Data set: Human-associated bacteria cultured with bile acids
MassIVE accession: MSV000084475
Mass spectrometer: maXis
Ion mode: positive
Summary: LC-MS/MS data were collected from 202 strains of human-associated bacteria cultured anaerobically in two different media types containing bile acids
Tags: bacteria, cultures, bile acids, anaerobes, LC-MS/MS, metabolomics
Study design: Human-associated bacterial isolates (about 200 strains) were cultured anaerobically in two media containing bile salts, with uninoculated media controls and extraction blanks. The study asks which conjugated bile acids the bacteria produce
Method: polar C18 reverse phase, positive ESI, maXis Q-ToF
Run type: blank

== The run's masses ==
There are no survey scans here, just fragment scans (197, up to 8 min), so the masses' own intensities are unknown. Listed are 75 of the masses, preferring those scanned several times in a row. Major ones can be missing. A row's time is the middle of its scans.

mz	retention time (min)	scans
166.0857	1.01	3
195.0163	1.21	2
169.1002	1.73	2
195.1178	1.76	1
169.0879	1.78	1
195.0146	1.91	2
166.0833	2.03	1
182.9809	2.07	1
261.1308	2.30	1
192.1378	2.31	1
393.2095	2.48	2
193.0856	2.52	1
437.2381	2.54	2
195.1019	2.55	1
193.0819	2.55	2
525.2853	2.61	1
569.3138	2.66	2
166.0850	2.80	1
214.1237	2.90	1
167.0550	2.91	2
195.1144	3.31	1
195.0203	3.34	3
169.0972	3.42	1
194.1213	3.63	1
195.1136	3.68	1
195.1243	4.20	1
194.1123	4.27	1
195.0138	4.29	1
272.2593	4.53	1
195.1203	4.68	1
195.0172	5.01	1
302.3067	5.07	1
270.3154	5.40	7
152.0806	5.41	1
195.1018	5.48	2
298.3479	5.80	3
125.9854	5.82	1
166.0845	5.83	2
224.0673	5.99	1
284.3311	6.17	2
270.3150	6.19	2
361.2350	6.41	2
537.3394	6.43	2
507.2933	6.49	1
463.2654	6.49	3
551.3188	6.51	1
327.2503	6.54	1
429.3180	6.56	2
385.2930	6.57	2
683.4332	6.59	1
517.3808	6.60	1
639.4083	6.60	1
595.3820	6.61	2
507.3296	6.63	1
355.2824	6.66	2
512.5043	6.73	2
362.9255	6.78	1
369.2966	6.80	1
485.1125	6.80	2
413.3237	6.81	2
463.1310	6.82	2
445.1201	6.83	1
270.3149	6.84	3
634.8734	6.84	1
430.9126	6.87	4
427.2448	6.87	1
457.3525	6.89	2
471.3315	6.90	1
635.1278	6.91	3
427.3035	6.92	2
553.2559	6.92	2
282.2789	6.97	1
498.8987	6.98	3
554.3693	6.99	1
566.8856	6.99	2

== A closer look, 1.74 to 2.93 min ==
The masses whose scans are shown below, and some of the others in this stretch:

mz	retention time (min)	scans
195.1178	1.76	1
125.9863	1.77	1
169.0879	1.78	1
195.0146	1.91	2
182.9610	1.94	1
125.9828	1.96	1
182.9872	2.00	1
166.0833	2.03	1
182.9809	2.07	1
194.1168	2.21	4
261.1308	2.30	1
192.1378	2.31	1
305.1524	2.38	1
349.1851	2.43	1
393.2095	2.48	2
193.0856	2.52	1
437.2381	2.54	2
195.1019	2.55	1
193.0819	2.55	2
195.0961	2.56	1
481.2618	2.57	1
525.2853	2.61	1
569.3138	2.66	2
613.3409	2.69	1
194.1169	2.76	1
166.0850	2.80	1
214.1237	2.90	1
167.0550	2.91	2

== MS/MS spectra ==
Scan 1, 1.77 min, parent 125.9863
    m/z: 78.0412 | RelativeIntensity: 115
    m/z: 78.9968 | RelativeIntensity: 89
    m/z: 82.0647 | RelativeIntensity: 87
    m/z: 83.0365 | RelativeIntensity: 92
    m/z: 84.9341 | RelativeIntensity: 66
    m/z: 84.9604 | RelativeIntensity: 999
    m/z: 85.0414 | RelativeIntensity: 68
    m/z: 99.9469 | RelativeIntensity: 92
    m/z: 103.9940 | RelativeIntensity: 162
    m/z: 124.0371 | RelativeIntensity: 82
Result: Likely inorganic or metal-containing ion. This scan alone may not settle the call. Confidence 0.60.

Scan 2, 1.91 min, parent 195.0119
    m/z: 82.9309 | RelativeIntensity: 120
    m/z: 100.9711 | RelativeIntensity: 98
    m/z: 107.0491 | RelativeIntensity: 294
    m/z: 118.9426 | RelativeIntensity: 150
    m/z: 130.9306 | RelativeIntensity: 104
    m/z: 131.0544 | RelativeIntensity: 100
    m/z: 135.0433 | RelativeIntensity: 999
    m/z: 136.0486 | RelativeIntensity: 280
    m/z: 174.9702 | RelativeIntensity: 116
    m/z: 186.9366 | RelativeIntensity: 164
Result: Likely inorganic or metal-containing ion. Confidence 0.65.

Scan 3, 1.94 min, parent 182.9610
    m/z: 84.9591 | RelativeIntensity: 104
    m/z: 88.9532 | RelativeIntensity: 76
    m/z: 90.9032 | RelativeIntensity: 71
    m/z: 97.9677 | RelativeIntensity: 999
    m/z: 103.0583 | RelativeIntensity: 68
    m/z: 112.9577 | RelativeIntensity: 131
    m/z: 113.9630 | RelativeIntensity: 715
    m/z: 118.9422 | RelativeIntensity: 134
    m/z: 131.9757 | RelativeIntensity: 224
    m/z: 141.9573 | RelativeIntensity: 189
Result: Likely inorganic or metal-containing ion. Confidence 0.65.

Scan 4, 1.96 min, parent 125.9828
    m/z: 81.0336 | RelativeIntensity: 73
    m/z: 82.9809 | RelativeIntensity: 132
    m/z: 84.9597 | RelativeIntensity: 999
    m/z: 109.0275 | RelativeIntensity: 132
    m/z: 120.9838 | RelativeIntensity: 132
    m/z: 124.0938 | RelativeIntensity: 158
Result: Likely inorganic or metal-containing ion. Confidence 0.65.

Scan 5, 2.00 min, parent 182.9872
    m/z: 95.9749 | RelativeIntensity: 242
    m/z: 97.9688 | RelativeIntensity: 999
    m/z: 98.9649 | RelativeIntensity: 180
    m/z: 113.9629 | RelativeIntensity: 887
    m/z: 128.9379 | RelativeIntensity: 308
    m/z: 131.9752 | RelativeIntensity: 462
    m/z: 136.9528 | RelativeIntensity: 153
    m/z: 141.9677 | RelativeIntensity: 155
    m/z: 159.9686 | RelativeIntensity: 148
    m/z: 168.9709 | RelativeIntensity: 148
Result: Likely inorganic or metal-containing ion. Confidence 0.65.

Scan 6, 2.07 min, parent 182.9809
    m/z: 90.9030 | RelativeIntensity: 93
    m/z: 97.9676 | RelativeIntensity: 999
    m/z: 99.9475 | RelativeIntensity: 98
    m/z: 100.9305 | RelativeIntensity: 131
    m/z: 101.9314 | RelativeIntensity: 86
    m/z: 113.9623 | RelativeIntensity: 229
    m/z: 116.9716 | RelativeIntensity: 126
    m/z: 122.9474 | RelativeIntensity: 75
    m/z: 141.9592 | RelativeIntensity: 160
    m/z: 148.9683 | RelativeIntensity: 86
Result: Likely inorganic or metal-containing ion. Confidence 0.65.

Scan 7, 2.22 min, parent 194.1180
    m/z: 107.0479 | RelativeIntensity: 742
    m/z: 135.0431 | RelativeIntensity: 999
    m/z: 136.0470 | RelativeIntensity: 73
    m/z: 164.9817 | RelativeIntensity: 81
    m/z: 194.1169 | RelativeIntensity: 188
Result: Composition C11H16NO2+; not identified further. This scan alone may not settle the call. Confidence 0.97.

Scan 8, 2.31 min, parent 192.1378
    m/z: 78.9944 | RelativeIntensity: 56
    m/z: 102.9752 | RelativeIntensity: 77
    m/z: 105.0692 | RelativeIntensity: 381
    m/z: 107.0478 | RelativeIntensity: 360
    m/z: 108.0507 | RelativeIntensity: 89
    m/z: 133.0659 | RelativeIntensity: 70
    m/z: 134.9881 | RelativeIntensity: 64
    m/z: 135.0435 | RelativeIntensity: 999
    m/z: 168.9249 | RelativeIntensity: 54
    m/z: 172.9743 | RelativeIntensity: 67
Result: Composition C12H18NO+; not identified further. This scan alone may not settle the call. Some main peaks are unassigned, so the spectrum may be mixed.

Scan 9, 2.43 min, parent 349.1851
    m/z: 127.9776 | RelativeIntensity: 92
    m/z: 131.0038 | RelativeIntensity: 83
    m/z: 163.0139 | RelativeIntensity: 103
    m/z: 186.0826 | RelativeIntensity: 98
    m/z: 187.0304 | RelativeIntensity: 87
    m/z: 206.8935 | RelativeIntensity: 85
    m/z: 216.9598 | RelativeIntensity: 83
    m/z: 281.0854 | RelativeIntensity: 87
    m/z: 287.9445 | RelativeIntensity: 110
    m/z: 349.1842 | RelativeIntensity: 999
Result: Best ion formula, uncertain: C18H23F2N4O+. This scan alone may not settle the call.

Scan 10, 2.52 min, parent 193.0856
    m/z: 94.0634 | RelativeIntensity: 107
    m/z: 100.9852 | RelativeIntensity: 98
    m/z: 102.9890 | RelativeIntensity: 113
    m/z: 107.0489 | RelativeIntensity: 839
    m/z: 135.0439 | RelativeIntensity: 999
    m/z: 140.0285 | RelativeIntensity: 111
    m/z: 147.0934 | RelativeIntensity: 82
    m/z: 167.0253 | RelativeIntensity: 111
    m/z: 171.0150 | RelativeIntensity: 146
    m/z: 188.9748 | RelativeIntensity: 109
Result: Likely formula C11H12O3 ([M+H]+, ion C11H13O3+). Confidence 0.81.
Structure candidates for C11H12O3 [M+H]+, most likely first: Piperonyl acetone, CC(=O)CCc1ccc2c(c1)OCO2 (0.16); Helional, CC(C=O)Cc1ccc2c(c1)OCO2 (0.04); something else (0.80)

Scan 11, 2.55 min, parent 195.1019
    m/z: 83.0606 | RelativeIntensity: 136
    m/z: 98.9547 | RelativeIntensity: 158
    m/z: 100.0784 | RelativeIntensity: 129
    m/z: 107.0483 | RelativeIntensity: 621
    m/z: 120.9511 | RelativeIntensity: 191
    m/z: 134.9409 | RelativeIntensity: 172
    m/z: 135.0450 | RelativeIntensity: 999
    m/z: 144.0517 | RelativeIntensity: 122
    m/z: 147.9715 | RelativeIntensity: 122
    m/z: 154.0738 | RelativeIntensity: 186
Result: Composition C11H15O3+; not identified further. This scan alone may not settle the call. Some main peaks are unassigned, so the spectrum may be mixed.

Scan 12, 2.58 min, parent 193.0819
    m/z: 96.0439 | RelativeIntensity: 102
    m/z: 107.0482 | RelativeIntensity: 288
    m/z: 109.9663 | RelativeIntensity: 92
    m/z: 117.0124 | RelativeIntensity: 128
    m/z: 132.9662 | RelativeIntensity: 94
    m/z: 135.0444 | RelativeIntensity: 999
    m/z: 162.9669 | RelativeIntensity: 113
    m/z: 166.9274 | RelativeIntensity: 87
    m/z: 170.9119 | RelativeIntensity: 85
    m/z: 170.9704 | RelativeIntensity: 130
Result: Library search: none. No confident formula.

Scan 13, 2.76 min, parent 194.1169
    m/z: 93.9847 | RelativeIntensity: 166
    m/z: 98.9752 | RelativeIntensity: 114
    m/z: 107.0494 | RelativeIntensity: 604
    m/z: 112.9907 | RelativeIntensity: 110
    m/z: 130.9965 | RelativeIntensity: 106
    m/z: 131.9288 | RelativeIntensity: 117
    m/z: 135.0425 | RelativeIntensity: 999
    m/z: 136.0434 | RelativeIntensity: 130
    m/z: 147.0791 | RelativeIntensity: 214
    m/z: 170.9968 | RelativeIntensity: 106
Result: Composition C11H16NO2+; not identified further. This scan alone may not settle the call. Some main peaks are unassigned, so the spectrum may be mixed.

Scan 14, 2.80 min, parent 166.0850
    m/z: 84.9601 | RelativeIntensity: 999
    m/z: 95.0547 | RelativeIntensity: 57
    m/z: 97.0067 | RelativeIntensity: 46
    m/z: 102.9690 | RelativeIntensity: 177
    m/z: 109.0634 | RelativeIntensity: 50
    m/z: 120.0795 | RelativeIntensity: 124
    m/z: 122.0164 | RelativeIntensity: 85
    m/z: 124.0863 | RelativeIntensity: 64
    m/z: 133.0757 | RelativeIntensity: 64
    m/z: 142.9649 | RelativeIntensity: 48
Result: Composition C9H12NO2+; not identified further. Some main peaks are unassigned, so the spectrum may be mixed.

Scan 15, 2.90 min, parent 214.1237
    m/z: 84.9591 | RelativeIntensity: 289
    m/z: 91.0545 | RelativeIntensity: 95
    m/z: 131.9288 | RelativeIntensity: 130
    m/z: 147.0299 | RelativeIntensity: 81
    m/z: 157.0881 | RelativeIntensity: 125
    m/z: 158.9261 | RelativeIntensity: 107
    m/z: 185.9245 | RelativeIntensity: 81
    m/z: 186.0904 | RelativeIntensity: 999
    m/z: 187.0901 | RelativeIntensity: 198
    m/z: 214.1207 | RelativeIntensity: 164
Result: Likely formula C14H15NO ([M+H]+, ion C14H16NO+). This scan alone may not settle the call. Confidence 0.88.

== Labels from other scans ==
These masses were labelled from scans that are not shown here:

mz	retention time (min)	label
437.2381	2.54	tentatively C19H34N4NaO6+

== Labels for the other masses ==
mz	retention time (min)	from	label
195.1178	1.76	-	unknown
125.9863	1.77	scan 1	probably an inorganic or metal-containing ion
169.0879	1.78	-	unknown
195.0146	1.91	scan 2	probably an inorganic or metal-containing ion
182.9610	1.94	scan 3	probably an inorganic or metal-containing ion
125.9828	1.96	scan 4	probably an inorganic or metal-containing ion
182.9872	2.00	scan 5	probably an inorganic or metal-containing ion
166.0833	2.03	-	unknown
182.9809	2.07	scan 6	probably an inorganic or metal-containing ion
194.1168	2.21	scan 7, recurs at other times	probably C11H16NO2+ (perhaps background, or a peak's tail)
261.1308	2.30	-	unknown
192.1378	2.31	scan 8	probably C12H18NO+ (the spectrum may be mixed)
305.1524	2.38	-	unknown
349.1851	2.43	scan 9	tentatively C18H23F2N4O+
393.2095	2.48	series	likely an ethoxylated polymer, one of a series with steps of C2H4O
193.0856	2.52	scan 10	probably C11H12O3 [M+H]+
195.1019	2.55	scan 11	probably C11H15O3+ (the spectrum may be mixed)
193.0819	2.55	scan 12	unknown
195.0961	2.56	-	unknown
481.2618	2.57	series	likely an ethoxylated polymer, one of a series with steps of C2H4O
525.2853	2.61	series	likely an ethoxylated polymer, one of a series with steps of C2H4O
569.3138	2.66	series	likely an ethoxylated polymer, one of a series with steps of C2H4O
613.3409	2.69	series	likely an ethoxylated polymer, one of a series with steps of C2H4O
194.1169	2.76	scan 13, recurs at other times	probably C11H16NO2+ (the spectrum may be mixed) (perhaps background, or a peak's tail)
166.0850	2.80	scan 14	probably C9H12NO2+ (the spectrum may be mixed)
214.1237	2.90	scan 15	probably C14H15NO [M+H]+
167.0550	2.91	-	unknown